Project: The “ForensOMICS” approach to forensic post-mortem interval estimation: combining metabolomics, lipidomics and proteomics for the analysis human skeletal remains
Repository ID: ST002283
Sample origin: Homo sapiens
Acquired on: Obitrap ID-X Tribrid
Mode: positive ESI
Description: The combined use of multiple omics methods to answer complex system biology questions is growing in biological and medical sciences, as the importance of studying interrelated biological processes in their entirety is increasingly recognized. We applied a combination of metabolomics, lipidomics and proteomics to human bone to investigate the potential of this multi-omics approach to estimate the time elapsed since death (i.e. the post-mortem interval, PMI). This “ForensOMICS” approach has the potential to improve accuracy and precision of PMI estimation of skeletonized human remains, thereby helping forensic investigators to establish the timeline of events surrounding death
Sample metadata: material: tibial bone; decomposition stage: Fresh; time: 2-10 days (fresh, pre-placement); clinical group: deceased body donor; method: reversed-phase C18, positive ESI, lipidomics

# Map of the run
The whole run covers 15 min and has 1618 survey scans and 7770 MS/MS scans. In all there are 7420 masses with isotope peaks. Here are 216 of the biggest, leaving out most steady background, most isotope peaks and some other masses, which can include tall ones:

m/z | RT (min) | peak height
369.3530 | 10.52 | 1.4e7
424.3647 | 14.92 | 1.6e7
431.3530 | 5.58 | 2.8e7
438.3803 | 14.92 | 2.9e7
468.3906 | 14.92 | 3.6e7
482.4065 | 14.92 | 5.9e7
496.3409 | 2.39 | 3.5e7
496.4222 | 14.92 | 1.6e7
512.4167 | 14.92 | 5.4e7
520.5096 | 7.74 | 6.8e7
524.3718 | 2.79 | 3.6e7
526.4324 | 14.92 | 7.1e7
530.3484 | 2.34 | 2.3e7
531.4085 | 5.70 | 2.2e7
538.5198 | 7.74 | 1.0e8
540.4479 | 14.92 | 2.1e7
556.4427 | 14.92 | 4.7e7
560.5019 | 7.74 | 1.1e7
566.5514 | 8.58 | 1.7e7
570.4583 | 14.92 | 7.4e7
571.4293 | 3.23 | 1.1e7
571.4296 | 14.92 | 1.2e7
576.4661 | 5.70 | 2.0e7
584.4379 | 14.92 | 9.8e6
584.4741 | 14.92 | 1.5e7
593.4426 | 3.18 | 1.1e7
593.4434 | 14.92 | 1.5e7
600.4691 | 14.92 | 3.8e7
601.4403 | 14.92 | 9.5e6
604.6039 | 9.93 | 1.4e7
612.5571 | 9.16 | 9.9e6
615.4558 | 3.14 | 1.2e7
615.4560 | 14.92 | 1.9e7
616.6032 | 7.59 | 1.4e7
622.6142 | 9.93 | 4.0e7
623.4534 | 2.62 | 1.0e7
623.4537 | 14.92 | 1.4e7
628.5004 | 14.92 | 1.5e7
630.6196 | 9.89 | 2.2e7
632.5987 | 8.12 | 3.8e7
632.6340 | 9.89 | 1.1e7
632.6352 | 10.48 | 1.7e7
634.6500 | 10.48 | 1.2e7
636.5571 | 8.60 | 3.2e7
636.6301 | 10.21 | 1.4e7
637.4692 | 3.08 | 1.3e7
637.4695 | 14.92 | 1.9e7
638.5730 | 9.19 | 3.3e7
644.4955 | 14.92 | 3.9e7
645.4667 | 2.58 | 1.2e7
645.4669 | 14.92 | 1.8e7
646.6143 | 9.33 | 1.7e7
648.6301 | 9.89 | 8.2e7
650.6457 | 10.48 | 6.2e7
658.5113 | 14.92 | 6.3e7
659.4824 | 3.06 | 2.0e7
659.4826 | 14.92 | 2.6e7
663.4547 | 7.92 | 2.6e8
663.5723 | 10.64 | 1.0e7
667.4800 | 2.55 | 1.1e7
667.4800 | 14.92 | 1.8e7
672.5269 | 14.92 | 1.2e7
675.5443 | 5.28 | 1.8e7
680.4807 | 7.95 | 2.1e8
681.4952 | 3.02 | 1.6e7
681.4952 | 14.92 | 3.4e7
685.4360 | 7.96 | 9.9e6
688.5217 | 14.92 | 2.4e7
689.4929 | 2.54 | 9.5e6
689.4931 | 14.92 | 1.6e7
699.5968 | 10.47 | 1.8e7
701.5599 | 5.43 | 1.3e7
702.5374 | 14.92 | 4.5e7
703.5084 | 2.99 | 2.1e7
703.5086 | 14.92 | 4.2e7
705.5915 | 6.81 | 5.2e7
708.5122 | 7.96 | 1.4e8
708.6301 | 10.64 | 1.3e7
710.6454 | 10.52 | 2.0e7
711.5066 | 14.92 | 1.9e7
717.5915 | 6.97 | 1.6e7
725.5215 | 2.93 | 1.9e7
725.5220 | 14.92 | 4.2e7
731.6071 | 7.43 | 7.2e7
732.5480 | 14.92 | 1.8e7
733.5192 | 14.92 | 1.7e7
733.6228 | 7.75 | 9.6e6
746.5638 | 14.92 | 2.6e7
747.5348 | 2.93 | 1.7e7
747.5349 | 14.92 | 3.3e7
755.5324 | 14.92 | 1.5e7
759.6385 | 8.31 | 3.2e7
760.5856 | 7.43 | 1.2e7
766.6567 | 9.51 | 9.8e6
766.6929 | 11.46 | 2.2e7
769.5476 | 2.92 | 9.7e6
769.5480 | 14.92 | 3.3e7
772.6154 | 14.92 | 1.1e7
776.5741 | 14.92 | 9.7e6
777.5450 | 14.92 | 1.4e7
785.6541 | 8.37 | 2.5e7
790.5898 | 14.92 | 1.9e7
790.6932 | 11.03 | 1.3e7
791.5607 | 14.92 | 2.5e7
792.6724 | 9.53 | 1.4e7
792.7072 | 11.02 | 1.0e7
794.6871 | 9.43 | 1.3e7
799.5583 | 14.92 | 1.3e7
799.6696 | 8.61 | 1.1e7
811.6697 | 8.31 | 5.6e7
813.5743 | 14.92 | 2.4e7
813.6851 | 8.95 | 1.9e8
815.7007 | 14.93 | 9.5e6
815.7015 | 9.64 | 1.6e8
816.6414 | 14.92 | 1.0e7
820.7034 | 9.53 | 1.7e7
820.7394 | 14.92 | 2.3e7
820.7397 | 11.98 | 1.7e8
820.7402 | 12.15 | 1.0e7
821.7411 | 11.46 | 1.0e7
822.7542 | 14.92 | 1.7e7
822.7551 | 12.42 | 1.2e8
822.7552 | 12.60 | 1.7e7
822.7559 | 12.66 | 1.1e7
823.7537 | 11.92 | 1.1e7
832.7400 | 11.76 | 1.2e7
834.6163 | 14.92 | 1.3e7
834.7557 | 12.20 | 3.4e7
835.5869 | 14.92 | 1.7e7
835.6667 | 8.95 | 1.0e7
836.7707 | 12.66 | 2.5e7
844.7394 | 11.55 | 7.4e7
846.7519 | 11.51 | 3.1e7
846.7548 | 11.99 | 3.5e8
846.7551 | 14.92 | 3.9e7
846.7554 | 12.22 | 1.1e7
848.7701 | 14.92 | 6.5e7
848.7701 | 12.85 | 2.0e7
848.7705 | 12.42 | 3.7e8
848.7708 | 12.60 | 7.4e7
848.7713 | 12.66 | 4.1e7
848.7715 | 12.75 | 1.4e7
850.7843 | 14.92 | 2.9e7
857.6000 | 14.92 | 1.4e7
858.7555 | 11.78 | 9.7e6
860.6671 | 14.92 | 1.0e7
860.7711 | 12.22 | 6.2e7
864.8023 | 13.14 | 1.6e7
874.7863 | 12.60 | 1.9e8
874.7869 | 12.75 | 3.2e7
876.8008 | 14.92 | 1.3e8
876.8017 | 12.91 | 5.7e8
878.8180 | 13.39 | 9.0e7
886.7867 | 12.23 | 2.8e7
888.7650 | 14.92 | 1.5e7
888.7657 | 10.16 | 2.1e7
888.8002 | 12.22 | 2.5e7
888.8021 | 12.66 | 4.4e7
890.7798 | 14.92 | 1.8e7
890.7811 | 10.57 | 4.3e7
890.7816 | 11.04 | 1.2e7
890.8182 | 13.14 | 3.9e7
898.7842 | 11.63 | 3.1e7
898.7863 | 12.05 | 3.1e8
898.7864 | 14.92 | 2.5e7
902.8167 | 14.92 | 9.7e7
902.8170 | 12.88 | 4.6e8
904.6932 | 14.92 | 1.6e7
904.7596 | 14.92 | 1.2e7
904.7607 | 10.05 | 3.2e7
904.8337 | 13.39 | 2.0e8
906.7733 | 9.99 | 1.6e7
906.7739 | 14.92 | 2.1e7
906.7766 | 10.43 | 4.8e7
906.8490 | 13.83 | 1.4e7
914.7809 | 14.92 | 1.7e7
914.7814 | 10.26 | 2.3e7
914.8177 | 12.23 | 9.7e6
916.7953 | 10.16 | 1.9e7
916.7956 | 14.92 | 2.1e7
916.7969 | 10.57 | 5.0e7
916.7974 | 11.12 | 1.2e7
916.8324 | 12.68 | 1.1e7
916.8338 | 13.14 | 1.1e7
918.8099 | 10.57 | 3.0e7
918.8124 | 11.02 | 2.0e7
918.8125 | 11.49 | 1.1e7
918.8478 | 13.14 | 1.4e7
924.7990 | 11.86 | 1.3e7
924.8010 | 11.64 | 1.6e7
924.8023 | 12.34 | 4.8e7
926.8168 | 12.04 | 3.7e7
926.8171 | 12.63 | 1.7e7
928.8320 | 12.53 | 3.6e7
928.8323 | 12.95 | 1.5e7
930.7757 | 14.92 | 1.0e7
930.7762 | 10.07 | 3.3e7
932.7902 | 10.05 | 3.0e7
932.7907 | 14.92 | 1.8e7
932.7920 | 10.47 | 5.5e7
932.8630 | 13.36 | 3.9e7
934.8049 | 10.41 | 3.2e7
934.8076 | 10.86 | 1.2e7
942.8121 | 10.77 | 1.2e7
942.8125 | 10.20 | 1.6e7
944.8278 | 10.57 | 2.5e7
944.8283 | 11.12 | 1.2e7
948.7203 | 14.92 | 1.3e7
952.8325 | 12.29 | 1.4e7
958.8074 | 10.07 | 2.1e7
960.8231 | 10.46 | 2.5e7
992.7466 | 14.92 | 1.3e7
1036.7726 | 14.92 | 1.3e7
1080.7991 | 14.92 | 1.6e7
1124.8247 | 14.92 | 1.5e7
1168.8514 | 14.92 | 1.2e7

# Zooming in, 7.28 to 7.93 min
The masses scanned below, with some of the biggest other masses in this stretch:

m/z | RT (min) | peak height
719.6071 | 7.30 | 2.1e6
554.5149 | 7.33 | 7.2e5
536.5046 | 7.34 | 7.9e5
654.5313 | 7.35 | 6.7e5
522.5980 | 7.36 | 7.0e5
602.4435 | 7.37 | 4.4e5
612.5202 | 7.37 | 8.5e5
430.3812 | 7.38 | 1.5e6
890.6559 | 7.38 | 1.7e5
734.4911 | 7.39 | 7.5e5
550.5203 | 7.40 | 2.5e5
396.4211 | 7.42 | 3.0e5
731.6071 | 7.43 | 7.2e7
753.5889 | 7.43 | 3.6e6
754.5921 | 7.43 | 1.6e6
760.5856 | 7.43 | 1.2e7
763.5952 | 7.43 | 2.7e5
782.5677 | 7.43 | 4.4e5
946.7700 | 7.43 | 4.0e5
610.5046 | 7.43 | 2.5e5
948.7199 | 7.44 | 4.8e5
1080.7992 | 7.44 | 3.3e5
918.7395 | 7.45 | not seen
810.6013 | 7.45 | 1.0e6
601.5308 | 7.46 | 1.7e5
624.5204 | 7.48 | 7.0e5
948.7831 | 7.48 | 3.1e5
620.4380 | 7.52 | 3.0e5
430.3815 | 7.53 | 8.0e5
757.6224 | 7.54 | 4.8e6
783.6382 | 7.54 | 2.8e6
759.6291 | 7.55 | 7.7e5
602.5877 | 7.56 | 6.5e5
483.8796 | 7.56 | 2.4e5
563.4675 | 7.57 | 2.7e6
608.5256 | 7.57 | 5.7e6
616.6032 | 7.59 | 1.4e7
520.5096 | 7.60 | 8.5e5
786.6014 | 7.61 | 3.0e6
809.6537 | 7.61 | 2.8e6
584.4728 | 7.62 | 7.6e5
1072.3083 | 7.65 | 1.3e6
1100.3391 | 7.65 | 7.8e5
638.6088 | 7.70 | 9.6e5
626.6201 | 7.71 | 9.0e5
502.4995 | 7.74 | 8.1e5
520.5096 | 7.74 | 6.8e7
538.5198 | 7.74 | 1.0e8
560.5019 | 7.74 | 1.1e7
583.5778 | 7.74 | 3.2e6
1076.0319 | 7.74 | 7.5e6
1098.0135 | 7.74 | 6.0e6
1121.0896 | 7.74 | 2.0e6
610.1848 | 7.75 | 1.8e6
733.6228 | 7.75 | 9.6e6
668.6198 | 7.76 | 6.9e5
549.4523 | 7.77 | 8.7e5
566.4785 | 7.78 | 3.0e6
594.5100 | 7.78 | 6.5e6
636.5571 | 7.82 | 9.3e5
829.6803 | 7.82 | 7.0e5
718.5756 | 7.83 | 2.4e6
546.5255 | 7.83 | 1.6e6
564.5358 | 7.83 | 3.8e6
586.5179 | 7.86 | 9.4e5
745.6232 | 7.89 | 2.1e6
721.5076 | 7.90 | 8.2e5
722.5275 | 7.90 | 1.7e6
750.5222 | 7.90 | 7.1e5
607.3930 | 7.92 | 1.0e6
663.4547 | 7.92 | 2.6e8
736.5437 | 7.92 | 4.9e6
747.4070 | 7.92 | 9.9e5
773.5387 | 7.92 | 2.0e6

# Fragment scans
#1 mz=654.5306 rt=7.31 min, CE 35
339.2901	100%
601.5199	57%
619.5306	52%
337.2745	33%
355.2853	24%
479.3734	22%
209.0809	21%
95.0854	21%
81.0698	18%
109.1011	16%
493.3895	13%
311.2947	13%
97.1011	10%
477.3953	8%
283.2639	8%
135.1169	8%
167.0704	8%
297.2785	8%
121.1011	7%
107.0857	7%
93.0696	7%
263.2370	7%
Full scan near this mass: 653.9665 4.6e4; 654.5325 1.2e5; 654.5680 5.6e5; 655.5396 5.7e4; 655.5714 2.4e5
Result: Small ions: 167.0704 C9H11O3+, 135.1169 C10H15+, 121.1011 C9H13+, 109.1011 C8H13+, 107.0857 C8H11+, 97.1011 C7H13+, 95.0854 C7H11+, 93.0696 C7H9+, 81.0698 C6H9+. The spectrum may be mixed.

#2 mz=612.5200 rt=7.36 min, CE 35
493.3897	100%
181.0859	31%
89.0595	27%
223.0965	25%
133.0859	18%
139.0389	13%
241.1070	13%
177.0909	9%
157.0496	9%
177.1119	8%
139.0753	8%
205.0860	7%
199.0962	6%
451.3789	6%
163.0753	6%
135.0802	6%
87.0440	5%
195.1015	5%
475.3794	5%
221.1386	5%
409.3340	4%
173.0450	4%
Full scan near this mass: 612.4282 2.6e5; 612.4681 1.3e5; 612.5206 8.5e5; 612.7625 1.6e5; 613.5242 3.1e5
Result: Small ions: 157.0496 C7H9O4+, 139.0389 C7H7O3+, 135.0802 C9H11O+, 89.0595 C4H9O2+, 87.0440 C4H7O2+. Often a marker: 89.0595 (polyethylene glycol unit); isomers are possible.

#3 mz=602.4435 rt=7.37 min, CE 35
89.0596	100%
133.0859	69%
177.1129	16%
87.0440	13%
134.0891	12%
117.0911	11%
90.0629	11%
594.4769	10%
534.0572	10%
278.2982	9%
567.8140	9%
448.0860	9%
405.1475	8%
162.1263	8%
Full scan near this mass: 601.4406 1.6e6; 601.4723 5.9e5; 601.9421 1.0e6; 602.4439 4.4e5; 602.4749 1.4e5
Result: Small ions: 117.0911 C6H13O2+, 89.0596 C4H9O2+, 87.0440 C4H7O2+. Often a marker: 89.0596 (polyethylene glycol unit); isomers are possible. The spectrum may be mixed.

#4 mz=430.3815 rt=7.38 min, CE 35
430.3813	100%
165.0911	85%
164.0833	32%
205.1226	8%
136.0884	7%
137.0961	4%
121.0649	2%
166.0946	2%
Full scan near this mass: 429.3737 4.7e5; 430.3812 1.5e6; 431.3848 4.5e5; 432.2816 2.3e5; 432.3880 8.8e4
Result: Small ions: 165.0911 C10H13O2+. Formula candidates: C25H53NO2P+, score 0.27.

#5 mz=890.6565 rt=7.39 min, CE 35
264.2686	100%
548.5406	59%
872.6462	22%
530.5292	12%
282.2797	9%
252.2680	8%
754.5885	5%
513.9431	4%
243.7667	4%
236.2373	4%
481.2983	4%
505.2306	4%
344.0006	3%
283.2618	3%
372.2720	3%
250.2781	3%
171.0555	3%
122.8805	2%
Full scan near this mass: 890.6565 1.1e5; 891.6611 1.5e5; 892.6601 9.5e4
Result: Losses from the precursor: H2O to 872.6462. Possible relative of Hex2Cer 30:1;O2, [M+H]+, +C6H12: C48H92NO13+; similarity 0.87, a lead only.

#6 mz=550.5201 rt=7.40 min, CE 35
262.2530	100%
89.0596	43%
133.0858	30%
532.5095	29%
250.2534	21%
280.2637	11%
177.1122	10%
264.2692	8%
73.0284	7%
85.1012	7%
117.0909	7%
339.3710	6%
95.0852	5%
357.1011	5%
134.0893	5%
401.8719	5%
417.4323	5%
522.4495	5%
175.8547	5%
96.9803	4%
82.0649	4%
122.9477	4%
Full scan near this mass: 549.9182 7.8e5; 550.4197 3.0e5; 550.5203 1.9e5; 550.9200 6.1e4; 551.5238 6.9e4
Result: A weak lead: Cer 35:2;O2, C35H67NO3, [M+H]+. The spectrum may be mixed.
Peak assignments:
- m/z 73.0284 C3H5O2+
- m/z 82.0649 C5H8N+
- m/z 85.1012 C6H13+
- m/z 95.0852 C7H11+
- m/z 117.0909 C6H13O2+
- m/z 250.2534 C17H32N+
- m/z 262.2530 C18H32N+
- m/z 264.2692 C18H34N+
- m/z 280.2637 C18H34NO+
- m/z 532.5095 C35H66NO2+ (loss of H2O)

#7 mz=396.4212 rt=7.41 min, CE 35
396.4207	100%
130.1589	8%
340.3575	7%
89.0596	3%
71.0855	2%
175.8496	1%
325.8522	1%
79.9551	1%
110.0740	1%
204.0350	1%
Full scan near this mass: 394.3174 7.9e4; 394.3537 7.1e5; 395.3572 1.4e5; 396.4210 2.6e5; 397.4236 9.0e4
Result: Losses from the precursor: C4H8 to 340.3575. Small ions: 130.1589 C8H20N+, 89.0596 C4H9O2+, 71.0855 C5H11+. Often a marker: 89.0596 (polyethylene glycol unit); isomers are possible.

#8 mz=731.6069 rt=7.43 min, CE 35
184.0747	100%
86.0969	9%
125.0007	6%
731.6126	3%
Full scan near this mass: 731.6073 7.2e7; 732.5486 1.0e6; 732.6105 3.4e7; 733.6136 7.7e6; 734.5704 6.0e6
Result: Ion formula C41H84N2O6P+; adduct and structure open. A better scan would help confirm this.
Peak assignments:
- m/z 86.0969 C5H12N+
- m/z 125.0007 C2H6O4P+
- m/z 184.0747 C12H10NO+
- m/z 731.6126 precursor

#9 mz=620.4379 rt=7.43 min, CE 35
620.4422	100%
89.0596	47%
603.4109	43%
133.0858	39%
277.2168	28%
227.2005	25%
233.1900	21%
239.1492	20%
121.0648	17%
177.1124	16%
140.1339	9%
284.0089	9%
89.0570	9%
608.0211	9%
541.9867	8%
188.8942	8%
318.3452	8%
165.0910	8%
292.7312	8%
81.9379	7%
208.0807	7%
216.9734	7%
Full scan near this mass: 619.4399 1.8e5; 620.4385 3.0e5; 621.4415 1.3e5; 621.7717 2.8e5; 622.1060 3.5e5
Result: Losses from the precursor: NH3 to 603.4109. Small ions: 121.0648 C8H9O+, 89.0596 C4H9O2+. Often a marker: 89.0596 (polyethylene glycol unit); isomers are possible.

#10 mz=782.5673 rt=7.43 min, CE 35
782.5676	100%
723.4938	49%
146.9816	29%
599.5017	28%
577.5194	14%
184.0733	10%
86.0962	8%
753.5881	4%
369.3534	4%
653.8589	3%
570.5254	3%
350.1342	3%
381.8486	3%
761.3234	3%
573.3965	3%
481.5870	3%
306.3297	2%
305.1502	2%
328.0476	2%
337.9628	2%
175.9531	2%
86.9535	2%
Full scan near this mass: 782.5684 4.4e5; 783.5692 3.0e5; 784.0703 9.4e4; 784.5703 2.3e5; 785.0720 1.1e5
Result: Ion formula probably C42H82NNaO8P+.
Peak assignments:
- m/z 86.0962 C5H12N+
- m/z 146.9816 C2H5NaO4P+
- m/z 350.1342 C12H26NNaO7P+
- m/z 570.5254 C38H68NO2+
- m/z 577.5194 C37H69O4+
- m/z 723.4938 C39H73NaO8P+ (loss of C3H9N)
- m/z 782.5676 precursor

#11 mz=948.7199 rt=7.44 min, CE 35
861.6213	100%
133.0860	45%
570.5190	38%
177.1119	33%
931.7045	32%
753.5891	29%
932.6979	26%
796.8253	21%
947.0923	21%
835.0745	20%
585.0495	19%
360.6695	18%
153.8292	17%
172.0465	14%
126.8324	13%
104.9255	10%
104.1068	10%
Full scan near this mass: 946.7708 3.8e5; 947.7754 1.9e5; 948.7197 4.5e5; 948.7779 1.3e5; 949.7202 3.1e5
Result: Small ions: 104.1068 C5H14NO+.

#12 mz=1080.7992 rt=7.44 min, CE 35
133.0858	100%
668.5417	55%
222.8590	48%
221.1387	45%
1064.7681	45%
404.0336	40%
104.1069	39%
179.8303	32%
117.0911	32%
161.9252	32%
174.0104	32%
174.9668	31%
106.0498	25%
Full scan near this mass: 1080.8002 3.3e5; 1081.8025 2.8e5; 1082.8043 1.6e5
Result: Small ions: 117.0911 C6H13O2+, 106.0498 C3H8NO3+, 104.1069 C5H14NO+. Often a marker: 104.1069 (choline); isomers are possible.

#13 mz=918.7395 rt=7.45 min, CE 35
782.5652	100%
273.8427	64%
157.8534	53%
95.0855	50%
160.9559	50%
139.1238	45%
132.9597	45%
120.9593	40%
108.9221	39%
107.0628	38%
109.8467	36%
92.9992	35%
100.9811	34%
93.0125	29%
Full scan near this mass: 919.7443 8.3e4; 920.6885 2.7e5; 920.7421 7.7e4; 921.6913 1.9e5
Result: Ion formula probably C55H100NO9+. A better scan would help confirm this. Much of the strong signal is not assigned to this ion.

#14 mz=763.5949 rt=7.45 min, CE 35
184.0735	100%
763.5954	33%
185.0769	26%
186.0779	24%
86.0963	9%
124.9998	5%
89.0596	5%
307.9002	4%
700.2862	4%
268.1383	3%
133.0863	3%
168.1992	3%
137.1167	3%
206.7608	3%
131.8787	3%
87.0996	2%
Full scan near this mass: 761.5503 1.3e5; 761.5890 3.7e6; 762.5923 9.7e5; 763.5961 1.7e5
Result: Ion formula probably C41H84N2O8P+.
Peak assignments:
- m/z 86.0963 C5H12N+
- m/z 124.9998 C2H6O4P+
- m/z 184.0735 C5H15NO4P+
- m/z 763.5954 precursor

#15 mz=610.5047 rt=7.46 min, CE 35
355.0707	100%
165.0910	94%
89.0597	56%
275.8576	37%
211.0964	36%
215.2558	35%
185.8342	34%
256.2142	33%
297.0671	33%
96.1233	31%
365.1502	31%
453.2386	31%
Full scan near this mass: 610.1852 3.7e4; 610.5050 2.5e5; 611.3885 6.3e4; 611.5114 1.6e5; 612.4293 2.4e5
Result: Ion formula probably C36H68NO6+. A better scan would help confirm this. Much of the strong signal is not assigned to this ion.

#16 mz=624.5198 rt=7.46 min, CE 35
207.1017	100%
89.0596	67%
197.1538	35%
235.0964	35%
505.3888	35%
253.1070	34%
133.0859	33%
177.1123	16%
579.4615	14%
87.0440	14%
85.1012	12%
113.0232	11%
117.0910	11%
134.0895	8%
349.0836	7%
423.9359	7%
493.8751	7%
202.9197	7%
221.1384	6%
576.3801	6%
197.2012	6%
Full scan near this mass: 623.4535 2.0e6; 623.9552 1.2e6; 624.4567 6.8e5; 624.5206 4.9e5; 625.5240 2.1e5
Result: Ion formula probably C37H70NO6+. This spectrum alone may not be enough to confirm it. The spectrum may be mixed.
Peak assignments:
- m/z 85.1012 C6H13+
- m/z 87.0440 C4H7O2+
- m/z 113.0232 C5H5O3+
- m/z 117.0910 C6H13O2+
- m/z 197.1538 C12H21O2+
- m/z 207.1017 C12H15O3+
- m/z 235.0964 C13H15O4+
- m/z 253.1070 C13H17O5+
- m/z 579.4615 C35H63O6+ (loss of C2H7N)

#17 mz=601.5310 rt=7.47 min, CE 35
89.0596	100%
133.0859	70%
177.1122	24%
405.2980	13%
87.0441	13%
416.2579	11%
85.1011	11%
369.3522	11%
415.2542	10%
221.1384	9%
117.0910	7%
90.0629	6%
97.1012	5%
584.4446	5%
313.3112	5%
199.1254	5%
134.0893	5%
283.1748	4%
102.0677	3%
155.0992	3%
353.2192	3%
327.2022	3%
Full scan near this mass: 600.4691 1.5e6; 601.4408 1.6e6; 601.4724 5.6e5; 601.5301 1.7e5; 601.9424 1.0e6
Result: Small ions: 117.0910 C6H13O2+, 97.1012 C7H13+, 89.0596 C4H9O2+, 87.0441 C4H7O2+, 85.1011 C6H13+. Often a marker: 89.0596 (polyethylene glycol unit); isomers are possible. The spectrum may be mixed.

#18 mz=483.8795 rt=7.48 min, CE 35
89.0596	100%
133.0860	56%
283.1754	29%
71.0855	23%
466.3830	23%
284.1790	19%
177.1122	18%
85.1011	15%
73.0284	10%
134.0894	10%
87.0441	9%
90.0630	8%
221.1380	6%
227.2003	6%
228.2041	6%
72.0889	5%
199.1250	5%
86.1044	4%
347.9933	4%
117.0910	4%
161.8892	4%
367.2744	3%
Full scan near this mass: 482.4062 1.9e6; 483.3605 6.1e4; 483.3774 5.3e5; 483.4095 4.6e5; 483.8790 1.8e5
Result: Small ions: 89.0596 C4H9O2+, 87.0441 C4H7O2+, 85.1011 C6H13+, 73.0284 C3H5O2+, 71.0855 C5H11+. Often a marker: 89.0596 (polyethylene glycol unit); isomers are possible. The spectrum may be mixed.

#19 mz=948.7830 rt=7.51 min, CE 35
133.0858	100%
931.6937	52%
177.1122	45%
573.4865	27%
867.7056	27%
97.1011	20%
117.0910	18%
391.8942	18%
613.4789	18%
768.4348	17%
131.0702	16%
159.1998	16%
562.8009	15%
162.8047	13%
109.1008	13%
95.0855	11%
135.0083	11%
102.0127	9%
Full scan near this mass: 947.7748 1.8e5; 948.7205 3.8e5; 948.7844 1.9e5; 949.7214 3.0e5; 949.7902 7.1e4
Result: Small ions: 131.0702 C6H11O3+, 117.0910 C6H13O2+, 109.1008 C8H13+, 97.1011 C7H13+, 95.0855 C7H11+. The spectrum may be mixed.

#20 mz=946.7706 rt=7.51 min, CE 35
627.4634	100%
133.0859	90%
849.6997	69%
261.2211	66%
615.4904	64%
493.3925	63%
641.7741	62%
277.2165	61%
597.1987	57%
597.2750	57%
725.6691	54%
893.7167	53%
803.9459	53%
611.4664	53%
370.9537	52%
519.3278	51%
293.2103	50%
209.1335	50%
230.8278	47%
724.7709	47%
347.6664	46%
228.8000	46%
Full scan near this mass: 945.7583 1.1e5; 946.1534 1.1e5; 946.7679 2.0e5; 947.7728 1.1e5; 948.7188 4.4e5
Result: Ion formula probably C57H104NO9+. A better scan would help confirm this.

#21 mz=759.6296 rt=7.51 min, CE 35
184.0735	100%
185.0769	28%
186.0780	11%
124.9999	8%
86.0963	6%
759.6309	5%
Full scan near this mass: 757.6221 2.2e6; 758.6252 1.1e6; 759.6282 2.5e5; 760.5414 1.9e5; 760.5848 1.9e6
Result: Probably SM 38:2;O2, C43H85N2O6P, as [M+H]+. What was isolated is the M+2 isotope of that ion.

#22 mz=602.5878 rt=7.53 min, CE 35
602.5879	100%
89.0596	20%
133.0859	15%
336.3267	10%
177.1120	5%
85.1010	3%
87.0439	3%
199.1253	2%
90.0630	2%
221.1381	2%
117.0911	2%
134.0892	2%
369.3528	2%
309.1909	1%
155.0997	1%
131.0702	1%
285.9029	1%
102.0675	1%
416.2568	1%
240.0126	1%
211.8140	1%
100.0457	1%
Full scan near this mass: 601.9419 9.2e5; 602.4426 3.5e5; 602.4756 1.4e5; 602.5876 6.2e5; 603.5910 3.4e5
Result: Small ions: 131.0702 C6H11O3+, 117.0911 C6H13O2+, 89.0596 C4H9O2+, 87.0439 C4H7O2+, 85.1010 C6H13+. Often a marker: 89.0596 (polyethylene glycol unit); isomers are possible. The spectrum may be mixed.

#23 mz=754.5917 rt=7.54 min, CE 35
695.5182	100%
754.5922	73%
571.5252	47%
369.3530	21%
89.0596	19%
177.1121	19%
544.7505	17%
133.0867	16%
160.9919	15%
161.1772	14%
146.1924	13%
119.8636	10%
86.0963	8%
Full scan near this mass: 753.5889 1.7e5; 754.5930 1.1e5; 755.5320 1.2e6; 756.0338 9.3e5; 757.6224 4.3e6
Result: Ion formula probably C41H83N2NaO6P+. What was isolated is the M+1 isotope of that ion.

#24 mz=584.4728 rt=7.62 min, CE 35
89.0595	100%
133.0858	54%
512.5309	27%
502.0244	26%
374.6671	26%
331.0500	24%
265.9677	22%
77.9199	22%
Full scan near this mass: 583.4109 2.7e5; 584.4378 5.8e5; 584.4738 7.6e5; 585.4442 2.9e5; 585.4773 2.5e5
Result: Ion formula probably C30H66NO9+.
Peak assignments:
- m/z 89.0595 C4H9O2+
Ranked candidates for C30H62O9 [M+NH4]+:
- CCCCCCCCCCCCCCOCCOCCOCCOCCOCCOCCOCCOCCO (0.38)
- none of these (0.62)

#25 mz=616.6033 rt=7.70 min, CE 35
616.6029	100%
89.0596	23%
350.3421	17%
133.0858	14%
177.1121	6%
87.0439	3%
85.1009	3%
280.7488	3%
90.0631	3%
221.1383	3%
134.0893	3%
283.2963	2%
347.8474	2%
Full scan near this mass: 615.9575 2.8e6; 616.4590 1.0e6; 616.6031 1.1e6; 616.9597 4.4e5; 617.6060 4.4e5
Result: Ion formula C41H78NO2+; adduct and structure open. A better scan would help confirm this. The spectrum may be mixed.
Peak assignments:
- m/z 85.1009 C6H13+
- m/z 87.0439 C4H7O2+
- m/z 350.3421 C23H44NO+
- m/z 616.6029 precursor

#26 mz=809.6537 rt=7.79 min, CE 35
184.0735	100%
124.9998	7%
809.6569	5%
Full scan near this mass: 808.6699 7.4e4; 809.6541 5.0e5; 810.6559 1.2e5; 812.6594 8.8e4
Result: Probably SM 42:4;O2, C47H89N2O6P, as [M+H]+.
Peak assignments:
- m/z 124.9998 C2H6O4P+
- m/z 184.0735 C5H15NO4P+
- m/z 809.6569 precursor

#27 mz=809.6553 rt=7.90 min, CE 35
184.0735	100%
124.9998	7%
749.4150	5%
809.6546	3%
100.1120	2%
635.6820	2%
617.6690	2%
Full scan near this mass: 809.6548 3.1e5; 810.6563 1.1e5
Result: C47H90N2O6P+; most likely C47H89N2O6P as [M+H]+. No structure assigned. Class: Sphingolipids.
Peak assignments:
- m/z 124.9998 C2H6O4P+
- m/z 184.0735 C5H15NO4P+
- m/z 809.6546 precursor

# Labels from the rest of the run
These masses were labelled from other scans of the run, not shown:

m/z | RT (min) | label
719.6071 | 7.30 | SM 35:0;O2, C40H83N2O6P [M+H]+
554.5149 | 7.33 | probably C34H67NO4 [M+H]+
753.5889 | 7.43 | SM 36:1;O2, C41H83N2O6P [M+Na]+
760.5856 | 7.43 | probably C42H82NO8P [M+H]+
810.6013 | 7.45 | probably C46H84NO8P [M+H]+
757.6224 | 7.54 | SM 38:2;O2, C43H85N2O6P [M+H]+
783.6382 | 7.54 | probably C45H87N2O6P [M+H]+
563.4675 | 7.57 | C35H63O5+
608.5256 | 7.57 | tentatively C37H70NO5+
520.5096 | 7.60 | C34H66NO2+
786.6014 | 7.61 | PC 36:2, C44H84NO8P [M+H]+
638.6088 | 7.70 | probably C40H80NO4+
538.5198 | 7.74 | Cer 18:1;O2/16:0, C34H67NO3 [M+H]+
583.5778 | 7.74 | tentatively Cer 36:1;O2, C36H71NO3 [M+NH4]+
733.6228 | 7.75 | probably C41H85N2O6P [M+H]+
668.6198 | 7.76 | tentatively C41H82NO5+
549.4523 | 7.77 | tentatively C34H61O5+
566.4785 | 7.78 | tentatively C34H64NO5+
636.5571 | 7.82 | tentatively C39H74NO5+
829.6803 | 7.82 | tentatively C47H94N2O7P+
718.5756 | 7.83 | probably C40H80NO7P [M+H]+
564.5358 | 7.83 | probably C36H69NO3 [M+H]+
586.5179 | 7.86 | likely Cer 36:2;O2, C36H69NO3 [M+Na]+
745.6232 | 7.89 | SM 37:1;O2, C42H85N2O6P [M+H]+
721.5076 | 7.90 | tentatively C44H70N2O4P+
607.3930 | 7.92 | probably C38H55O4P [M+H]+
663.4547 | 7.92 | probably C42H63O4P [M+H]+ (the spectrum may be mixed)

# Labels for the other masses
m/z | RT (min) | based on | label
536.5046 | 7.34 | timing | probably [M+H-H2O]+ of the molecule that gives 554.5149 (C34H67NO4)
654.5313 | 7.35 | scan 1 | not assigned
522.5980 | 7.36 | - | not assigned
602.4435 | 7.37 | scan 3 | not assigned
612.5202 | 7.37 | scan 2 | not assigned
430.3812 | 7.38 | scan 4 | not assigned
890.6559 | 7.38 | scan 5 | not assigned
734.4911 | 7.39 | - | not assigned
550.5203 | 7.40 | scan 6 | tentatively Cer 35:2;O2, C35H67NO3 [M+H]+ (the spectrum may be mixed)
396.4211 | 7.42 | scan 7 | not assigned
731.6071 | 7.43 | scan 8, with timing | probably [M+H]+ of the molecule that gives 753.5889 (SM 36:1;O2)
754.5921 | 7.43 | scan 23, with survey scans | probably an isotope peak of 753.5889
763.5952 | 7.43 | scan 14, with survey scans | probably an isotope peak of 760.5856, and not the ion that its scan alone suggests
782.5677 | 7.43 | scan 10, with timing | probably [M+Na]+ of the molecule that gives 760.5856 (C42H82NO8P)
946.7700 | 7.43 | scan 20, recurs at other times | tentatively C57H104NO9+ (perhaps background, or a peak's tail)
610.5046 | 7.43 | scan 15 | tentatively C36H68NO6+ (the spectrum may be mixed)
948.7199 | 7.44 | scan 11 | not assigned
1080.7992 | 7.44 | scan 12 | not assigned
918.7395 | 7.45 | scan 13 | tentatively C55H100NO9+ (the spectrum may be mixed) (not in the survey scan, so doubtful)
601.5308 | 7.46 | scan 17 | not assigned
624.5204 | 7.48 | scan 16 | tentatively C37H70NO6+ (the spectrum may be mixed)
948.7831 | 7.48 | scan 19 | not assigned
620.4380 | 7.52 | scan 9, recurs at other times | not assigned (perhaps background, or a peak's tail)
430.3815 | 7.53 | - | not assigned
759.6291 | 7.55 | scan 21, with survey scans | probably an isotope peak of 757.6224
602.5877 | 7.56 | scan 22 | not assigned
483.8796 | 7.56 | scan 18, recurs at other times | not assigned (perhaps background, or a peak's tail)
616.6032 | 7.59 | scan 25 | probably C41H78NO2+ (the spectrum may be mixed)
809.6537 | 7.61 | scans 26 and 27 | likely SM 42:4;O2, C47H89N2O6P [M+H]+
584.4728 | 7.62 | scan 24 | tentatively C30H66NO9+
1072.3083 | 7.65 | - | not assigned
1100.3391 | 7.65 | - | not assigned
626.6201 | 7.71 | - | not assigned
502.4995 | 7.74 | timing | probably [M+H-2H2O]+ of the molecule that gives 538.5198 (Cer 18:1;O2/16:0)
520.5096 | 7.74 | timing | probably [M+H-H2O]+ of the molecule that gives 538.5198 (Cer 18:1;O2/16:0)
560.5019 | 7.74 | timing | probably [M+Na]+ of the molecule that gives 538.5198 (Cer 18:1;O2/16:0)
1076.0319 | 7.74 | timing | probably [2M+H]+ of the molecule that gives 538.5198 (Cer 18:1;O2/16:0)
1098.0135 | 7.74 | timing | probably [2M+Na]+ of the molecule that gives 538.5198 (Cer 18:1;O2/16:0)
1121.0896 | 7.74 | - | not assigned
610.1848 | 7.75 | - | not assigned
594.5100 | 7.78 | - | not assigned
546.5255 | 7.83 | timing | probably [M+H-H2O]+ of the molecule that gives 564.5358 (C36H69NO3)
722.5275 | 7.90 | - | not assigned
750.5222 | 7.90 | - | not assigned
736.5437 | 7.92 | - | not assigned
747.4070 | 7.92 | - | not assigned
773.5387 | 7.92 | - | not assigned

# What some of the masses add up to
- At 7.33 min, 2 masses probably come from one molecule, C34H67NO4: 554.5149 [M+H]+ and 536.5046 [M+H-H2O]+.
- At 7.43 min, 2 masses probably come from one molecule, SM 36:1;O2 (C41H83N2O6P): 753.5889 [M+Na]+ and 731.6071 [M+H]+.
- At 7.43 min, 2 masses probably come from one molecule, C42H82NO8P: 760.5856 [M+H]+ and 782.5677 [M+Na]+.
- At 7.74 min, 6 masses probably come from one molecule, Cer 18:1;O2/16:0 (C34H67NO3): 538.5198 [M+H]+, 560.5019 [M+Na]+, 520.5096 [M+H-H2O]+, 502.4995 [M+H-2H2O]+, 1076.0319 [2M+H]+ and 1098.0135 [2M+Na]+.
- At 7.83 min, 2 masses probably come from one molecule, C36H69NO3: 564.5358 [M+H]+ and 546.5255 [M+H-H2O]+.